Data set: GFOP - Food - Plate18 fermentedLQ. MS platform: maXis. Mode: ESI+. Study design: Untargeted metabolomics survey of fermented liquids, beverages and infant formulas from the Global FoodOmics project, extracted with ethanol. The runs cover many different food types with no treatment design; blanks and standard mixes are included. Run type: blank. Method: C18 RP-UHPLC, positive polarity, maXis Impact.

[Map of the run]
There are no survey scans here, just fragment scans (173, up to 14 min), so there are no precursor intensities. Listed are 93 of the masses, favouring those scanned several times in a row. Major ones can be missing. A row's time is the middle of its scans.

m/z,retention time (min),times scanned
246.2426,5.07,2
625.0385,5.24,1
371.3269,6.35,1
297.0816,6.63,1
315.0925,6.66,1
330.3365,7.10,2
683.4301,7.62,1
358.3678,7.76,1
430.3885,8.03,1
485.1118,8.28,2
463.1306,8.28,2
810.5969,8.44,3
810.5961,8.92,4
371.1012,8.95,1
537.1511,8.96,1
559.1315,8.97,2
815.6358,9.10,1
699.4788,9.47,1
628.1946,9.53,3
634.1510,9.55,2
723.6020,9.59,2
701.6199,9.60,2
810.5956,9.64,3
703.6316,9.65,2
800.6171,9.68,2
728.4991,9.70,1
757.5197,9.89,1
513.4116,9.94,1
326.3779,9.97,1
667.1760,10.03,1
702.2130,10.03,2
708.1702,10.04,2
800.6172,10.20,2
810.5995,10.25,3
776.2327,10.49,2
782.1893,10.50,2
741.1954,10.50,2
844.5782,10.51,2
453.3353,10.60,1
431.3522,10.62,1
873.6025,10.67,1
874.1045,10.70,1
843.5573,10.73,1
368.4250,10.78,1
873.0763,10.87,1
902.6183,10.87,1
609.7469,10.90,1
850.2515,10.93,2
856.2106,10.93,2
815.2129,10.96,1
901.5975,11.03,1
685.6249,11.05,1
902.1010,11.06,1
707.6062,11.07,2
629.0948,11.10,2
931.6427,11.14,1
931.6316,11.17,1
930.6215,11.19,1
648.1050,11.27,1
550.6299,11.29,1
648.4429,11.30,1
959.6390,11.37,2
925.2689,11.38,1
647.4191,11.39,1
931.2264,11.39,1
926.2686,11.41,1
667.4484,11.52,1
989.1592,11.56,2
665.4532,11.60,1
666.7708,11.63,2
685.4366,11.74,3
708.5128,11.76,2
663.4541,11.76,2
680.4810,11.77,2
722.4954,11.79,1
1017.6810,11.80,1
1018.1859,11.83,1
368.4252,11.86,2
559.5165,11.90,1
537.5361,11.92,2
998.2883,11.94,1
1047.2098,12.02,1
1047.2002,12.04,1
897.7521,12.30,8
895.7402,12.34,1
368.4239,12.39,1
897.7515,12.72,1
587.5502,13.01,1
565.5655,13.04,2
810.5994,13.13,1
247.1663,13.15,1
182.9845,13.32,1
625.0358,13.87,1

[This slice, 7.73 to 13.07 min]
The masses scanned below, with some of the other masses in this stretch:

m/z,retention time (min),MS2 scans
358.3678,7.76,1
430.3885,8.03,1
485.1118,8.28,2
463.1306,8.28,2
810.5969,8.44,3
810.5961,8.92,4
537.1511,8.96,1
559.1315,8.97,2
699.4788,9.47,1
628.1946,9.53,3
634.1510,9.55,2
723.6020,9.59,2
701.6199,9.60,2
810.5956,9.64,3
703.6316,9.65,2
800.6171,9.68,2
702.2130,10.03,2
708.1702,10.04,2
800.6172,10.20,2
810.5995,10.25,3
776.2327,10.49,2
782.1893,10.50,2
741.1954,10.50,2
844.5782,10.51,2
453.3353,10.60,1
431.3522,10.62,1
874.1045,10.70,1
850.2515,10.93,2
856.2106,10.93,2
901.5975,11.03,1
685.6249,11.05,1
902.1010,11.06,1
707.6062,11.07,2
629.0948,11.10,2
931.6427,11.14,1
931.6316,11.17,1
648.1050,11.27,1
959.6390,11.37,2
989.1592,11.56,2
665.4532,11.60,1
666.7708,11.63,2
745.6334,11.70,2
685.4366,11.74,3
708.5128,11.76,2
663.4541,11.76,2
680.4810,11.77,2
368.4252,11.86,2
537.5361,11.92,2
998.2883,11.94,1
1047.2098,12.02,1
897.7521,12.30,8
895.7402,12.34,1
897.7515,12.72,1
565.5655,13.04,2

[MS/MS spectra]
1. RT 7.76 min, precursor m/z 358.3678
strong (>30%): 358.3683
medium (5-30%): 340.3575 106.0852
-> Ion formula C22H48NO2+; adduct and structure open. Estimated probability 1.00.
Peak formulas, by exact mass:
- 358.3683 precursor
- 340.3575 C22H46NO+ (loss of H2O)

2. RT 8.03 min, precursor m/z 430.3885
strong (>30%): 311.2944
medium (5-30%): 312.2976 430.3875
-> Tentatively bis(2-hydroxyethyl)-methyl-(2-octadecanoyloxyethyl)azanium, CCCCCCCCCCCCCCCCCC(=O)OCC[N+](C)(CCO)CCO or a related isomer (C25H52NO4, [M]+). Estimated probability 0.62.
Peak formulas, by exact mass:
- 430.3875 precursor
- 311.2944 C20H39O2+

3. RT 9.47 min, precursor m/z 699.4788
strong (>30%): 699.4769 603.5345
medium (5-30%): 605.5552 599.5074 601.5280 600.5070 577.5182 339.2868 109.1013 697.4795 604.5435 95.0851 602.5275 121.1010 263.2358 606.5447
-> No annotation.

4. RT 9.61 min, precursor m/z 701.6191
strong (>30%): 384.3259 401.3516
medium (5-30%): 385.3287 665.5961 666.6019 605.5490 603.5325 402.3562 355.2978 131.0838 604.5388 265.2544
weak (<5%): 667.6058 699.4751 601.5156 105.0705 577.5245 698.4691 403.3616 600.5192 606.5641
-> Tentative composition C44H81N2O4+. Estimated probability 0.67. Class: Fatty Acyls.
Peak formulas, by exact mass:
- 666.6019 C44H78N2O2+•
- 665.5961 C44H77N2O2+ (loss of 2 H2O)
- 605.5490 C39H73O4+ (loss of C5H8N2)
- 603.5325 C39H71O4+ (loss of C5H10N2)
- 601.5156 C39H69O4+
- 401.3516 C26H45N2O+
- 384.3259 C26H42NO+
- 265.2544 C18H33O+
- 105.0705 C8H9+
Ranked candidates for C44H80N2O4 [M+H]+:
- CCCCCCC(O)CCCCCCCCCCC(=O)NCc1cccc(CNC(=O)CCCCCCCCCCC(O)CCCCCC)c1 (0.28)
- CCCCCCC(O)CCCCCCCCCCC(=O)NCc1ccc(CNC(=O)CCCCCCCCCCC(O)CCCCCC)cc1 (0.17)
- CCCCCCCC(O)CCCCCCCCCC(=O)NCc1cccc(CNC(=O)CCCCCCCCCC(O)CCCCCCC)c1 (0.03)
- other (0.52)

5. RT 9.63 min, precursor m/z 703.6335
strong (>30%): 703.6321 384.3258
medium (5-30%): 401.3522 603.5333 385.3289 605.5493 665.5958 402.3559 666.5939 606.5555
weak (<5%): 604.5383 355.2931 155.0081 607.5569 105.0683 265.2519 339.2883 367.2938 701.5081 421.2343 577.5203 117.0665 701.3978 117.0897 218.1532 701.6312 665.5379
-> Tentatively CCCCCCCCC=CCCCCCCCC(=O)OCC(CN1CCN(C)CC1)OC(=O)CCCCCCCC=CCCCCCCCC or a related isomer (C44H82N2O4, [M+H]+). A better scan would help confirm this. Estimated probability 0.66.
Peak formulas, by exact mass:
- 703.6321 precursor
- 605.5493 C39H73O4+ (loss of C5H10N2)
- 603.5333 C39H71O4+
- 577.5203 C37H69O4+
- 401.3522 C26H45N2O+
- 384.3258 C26H42NO+
- 367.2938 C21H39N2O3+
- 339.2883 C21H39O3+
- 265.2519 C18H33O+
- 155.0081 C5H3N2O4+
- 117.0665 C4H9N2O2+

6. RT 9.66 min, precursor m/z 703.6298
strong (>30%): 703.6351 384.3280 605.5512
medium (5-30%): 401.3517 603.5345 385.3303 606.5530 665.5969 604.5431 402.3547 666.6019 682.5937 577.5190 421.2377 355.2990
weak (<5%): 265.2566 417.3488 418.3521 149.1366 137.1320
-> Tentatively CCCCCCCCC=CCCCCCCCC(=O)OCC(CN1CCN(C)CC1)OC(=O)CCCCCCCC=CCCCCCCCC or a related isomer (C44H82N2O4, [M+H]+). Estimated probability 0.65.
Peak formulas, by exact mass:
- 703.6351 precursor
- 666.6019 C44H78N2O2+•
- 605.5512 C39H73O4+ (loss of C5H10N2)
- 604.5431 C42H70NO+
- 603.5345 C39H71O4+
- 577.5190 C37H69O4+
- 417.3488 C26H45N2O2+
- 401.3517 C26H45N2O+
- 384.3280 C26H42NO+
- 355.2990 C25H39O+
- 137.1320 C10H17+

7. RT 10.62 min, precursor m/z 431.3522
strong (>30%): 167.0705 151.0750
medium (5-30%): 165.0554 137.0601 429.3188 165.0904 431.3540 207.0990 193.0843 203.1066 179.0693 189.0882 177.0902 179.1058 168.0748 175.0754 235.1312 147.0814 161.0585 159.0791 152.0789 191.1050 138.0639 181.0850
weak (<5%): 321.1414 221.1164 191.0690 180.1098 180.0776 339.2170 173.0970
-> C28H47O3+; most likely C28H46O3 as [M+H]+. No structure assigned. Estimated probability 0.70.
Peak formulas, by exact mass:
- 431.3540 precursor
- 221.1164 C13H17O3+
- 203.1066 C13H15O2+
- 191.0690 C11H11O3+
- 181.0850 C10H13O3+
- 179.1058 C11H15O2+
- 179.0693 C10H11O3+
- 177.0902 C11H13O2+
- 175.0754 C11H11O2+
- 167.0705 C9H11O3+
- 165.0904 C10H13O2+
- 165.0554 C9H9O3+
- 151.0750 C9H11O2+
- 147.0814 C10H11O+
- 137.0601 C8H9O2+
Ranked candidates for C28H46O3 [M+H]+:
- CC1=C(C)C2=C(CCC(C)(CCCC(C)CCCC(C)CCCC(C)C)O2)C(=O)C1=O (0.11)
- CC(=CCC1=C(O)C(C)=C(C)C(=O)C1=O)CCCC(C)CCCC(C)CCCC(C)C (0.06)
- Cc1c(O)cc2c(c1C)OC(C)(CCCC(C)CCCC(C)CCCC(C)C)CC2=O (0.05)
- Cc1c(O)cc2c(c1C=O)OC(C)(CCCC(C)CCCC(C)CCCC(C)C)CC2 (0.03)
- other (0.75)

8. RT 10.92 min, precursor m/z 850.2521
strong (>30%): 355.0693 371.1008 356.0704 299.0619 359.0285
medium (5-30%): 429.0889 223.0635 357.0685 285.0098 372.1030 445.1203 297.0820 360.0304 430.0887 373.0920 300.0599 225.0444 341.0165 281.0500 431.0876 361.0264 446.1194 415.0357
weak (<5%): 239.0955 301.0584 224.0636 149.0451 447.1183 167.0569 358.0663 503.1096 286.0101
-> Likely siloxane background ion. Estimated probability 0.95.

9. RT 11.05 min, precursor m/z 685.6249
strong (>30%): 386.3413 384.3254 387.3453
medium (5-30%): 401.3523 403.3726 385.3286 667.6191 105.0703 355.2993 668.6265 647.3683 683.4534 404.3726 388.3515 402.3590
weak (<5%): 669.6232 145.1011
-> Tentative composition C44H81N2O3+. Estimated probability 0.59.
Peak formulas, by exact mass:
- 401.3523 C26H45N2O+
- 386.3413 C26H44NO+
- 384.3254 C26H42NO+
- 355.2993 C25H39O+
- 145.1011 C11H13+
- 105.0703 C8H9+
Ranked candidates for C44H80N2O3 [M+H]+:
- CCCCCCCCCCCCCCCCCC(=O)NCc1cccc(CNC(=O)CCCCCCCCCCC(O)CCCCCC)c1 (0.26)
- other (0.74)

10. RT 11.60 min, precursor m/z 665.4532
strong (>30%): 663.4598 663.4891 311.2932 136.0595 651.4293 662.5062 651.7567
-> Tentative composition C42H64O4P+. The selected precursor is its M+2 isotope peak.

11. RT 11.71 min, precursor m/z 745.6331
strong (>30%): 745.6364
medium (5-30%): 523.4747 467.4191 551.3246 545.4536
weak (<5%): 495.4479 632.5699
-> Tentative composition C45H86NaO6+.

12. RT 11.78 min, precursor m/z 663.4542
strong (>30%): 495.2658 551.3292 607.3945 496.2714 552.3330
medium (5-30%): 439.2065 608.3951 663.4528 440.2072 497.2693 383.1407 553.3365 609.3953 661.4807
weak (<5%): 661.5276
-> Level 2: Tris(2,4-di-tert-butylphenyl)phosphate | C42H63O4P | [M+H]+ | CC(C)(C)c1ccc(OP(=O)(Oc2ccc(C(C)(C)C)cc2C(C)(C)C)Oc2ccc(C(C)(C)C)cc2C(C)(C)C)c(C(C)(C)C)c1. (Organic phosphoric acids and derivatives).
Peak formulas, by exact mass:
- 663.4528 precursor
- 607.3945 C38H56O4P+ (loss of C4H8)
- 551.3292 C34H48O4P+
- 495.2658 C30H40O4P+
- 383.1407 C22H24O4P+

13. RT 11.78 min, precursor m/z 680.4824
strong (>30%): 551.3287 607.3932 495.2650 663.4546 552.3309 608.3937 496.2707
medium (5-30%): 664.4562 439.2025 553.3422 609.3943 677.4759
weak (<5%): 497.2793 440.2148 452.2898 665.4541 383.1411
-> Elutes with scan 12, and the two masses fit one molecule, C42H63O4P, as [M+H]+ there and [M+NH4]+ here. [M+NH4]+ of C42H63O4P, probably Tris(2,4-di-tert-butylphenyl)phosphate, CC(C)(C)c1ccc(OP(=O)(Oc2ccc(C(C)(C)C)cc2C(C)(C)C)Oc2ccc(C(C)(C)C)cc2C(C)(C)C)c(C(C)(C)C)c1. Estimated probability 0.80. Class: Organic phosphoric acids and derivatives.
Peak formulas, by exact mass:
- 663.4546 C42H64O4P+ (loss of NH3)
- 607.3932 C38H56O4P+ (loss of C4H11N)
- 553.3422 C34H50O4P+
- 551.3287 C34H48O4P+
- 497.2793 C30H42O4P+
- 495.2650 C30H40O4P+
- 452.2898 C25H43NO4P+
- 439.2025 C26H32O4P+
Ranked candidates for C42H63O4P [M+NH4]+:
- Tris(2,4-di-tert-butylphenyl)phosphate, CC(C)(C)c1ccc(OP(=O)(Oc2ccc(C(C)(C)C)cc2C(C)(C)C)Oc2ccc(C(C)(C)C)cc2C(C)(C)C)c(C(C)(C)C)c1 (0.80)
- other (0.20)

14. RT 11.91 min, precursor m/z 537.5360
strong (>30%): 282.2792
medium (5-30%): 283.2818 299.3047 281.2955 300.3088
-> Tentatively N-[2-(hexadecanoylamino)ethyl]hexadecanamide, CCCCCCCCCCCCCCCC(=O)NCCNC(=O)CCCCCCCCCCCCCCC or a related isomer (C34H68N2O2, [M+H]+). Estimated probability 0.68. Class: Fatty Acyls.
Peak formulas, by exact mass:
- 299.3047 C18H39N2O+
- 282.2792 C18H36NO+
- 281.2955 C18H37N2+

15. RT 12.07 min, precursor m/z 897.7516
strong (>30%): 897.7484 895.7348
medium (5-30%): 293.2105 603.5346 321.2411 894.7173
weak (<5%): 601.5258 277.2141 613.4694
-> Tentative composition C55H102NaO7+.

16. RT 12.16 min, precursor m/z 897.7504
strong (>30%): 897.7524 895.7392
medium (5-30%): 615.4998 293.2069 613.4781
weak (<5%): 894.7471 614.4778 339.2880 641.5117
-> Ion formula C55H102NaO7+; adduct and structure open.

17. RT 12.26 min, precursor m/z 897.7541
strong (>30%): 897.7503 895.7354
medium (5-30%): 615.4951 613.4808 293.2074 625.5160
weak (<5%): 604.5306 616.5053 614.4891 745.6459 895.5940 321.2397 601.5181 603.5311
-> Ion formula C55H102NaO7+; adduct and structure open.

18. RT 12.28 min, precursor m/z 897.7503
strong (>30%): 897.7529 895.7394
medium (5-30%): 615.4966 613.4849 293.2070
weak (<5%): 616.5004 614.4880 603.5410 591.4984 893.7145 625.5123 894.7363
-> Ion formula C55H102NaO7+; adduct and structure open.

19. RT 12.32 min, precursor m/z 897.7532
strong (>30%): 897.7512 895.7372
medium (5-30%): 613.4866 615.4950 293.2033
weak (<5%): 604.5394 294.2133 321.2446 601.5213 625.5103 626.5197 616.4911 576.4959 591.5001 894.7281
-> Ion formula C55H102NaO7+; adduct and structure open.

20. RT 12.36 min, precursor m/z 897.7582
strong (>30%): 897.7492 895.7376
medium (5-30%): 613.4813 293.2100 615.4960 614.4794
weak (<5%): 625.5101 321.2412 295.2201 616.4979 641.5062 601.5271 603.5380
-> Ion formula C55H102NaO7+; adduct and structure open.

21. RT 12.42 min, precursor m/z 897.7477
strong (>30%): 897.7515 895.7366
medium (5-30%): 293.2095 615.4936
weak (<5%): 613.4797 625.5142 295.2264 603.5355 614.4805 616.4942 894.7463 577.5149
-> Ion formula C55H102NaO7+; adduct and structure open.

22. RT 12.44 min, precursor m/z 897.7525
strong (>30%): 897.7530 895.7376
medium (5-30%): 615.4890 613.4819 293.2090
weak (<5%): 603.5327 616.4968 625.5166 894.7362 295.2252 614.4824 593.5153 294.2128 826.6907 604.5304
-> Ion formula C55H102NaO7+; adduct and structure open.

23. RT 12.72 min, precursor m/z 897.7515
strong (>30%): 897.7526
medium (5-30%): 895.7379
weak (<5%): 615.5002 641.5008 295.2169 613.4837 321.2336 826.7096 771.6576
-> Ion formula C55H102NaO7+; adduct and structure open.

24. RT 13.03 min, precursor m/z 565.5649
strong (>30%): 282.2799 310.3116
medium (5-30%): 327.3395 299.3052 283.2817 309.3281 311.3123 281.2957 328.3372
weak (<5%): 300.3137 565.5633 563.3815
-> Likely N-[2-(hexadecanoylamino)ethyl]octadecanamide, CCCCCCCCCCCCCCCCCC(=O)NCCNC(=O)CCCCCCCCCCCCCCC or a close isomer (C36H72N2O2, [M+H]+). Estimated probability 0.73. Class: Fatty Acyls.
Peak formulas, by exact mass:
- 565.5633 precursor
- 310.3116 C20H40NO+
- 309.3281 C20H41N2+
- 299.3052 C18H39N2O+
- 282.2799 C18H36NO+
- 281.2957 C18H37N2+

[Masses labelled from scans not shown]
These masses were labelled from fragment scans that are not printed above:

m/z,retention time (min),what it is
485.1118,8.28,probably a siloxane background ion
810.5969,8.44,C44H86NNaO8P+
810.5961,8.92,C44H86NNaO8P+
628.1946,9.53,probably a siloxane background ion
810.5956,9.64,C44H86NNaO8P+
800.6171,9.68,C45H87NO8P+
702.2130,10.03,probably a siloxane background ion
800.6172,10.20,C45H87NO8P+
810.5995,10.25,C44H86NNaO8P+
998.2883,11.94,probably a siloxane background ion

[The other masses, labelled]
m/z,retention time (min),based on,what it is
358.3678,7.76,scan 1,C22H48NO2+
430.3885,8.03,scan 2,"tentatively bis(2-hydroxyethyl)-methyl-(2-octadecanoyloxyethyl)azanium or an isomer, C25H52NO4 [M]+, usually a lab contaminant"
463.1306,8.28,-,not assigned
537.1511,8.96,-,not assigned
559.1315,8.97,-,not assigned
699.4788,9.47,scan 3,not assigned
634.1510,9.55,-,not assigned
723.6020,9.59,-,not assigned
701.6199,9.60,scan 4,tentatively C44H81N2O4+
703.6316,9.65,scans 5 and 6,"tentatively CCCCCCCCC=CCCCCCCCC(=O)OCC(CN1CCN(C)CC1)OC(=O)CCCCCCCC=CCCCCCCCC or an isomer, C44H82N2O4 [M+H]+"
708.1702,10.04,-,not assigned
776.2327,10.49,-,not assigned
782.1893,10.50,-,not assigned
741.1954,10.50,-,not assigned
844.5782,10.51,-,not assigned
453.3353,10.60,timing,probably [M+Na]+ of the molecule that gives 431.3522 (C28H46O3)
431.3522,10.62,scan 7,probably C28H46O3 [M+H]+
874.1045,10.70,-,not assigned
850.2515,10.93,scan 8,probably a siloxane background ion
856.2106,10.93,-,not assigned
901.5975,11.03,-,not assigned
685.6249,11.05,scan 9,tentatively C44H81N2O3+
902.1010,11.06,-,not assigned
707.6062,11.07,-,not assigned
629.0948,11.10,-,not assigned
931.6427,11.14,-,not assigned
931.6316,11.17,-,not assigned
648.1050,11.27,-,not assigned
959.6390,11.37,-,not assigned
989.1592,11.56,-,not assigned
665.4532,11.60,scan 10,perhaps an isotope peak of C42H64O4P+
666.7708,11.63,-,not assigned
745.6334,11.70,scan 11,tentatively C45H86NaO6+
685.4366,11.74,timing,"probably [M+Na]+ of the molecule that gives 663.4541 (putatively Tris(2,4-di-tert-butylphenyl)phosphate), usually a lab contaminant"
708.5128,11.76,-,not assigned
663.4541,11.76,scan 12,"putatively Tris(2,4-di-tert-butylphenyl)phosphate, C42H63O4P [M+H]+, usually a lab contaminant"
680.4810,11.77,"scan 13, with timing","probably [M+NH4]+ of the molecule that gives 663.4541 (putatively Tris(2,4-di-tert-butylphenyl)phosphate), usually a lab contaminant"
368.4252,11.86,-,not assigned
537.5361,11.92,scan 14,"tentatively N-[2-(hexadecanoylamino)ethyl]hexadecanamide or an isomer, C34H68N2O2 [M+H]+, usually a lab contaminant"
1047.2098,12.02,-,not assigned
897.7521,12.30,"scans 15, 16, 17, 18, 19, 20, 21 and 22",tentatively C55H102NaO7+
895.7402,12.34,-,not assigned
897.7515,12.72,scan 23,probably C55H102NaO7+
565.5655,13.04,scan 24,"likely N-[2-(hexadecanoylamino)ethyl]octadecanamide or an isomer, C36H72N2O2 [M+H]+, usually a lab contaminant"

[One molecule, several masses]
- At 10.62 min, 2 masses probably come from one molecule, C28H46O3: 431.3522 [M+H]+ and 453.3353 [M+Na]+.
- At 11.76 min, 3 masses probably come from one molecule, putatively Tris(2,4-di-tert-butylphenyl)phosphate (C42H63O4P), usually a lab contaminant: 663.4541 [M+H]+, 685.4366 [M+Na]+ and 680.4810 [M+NH4]+.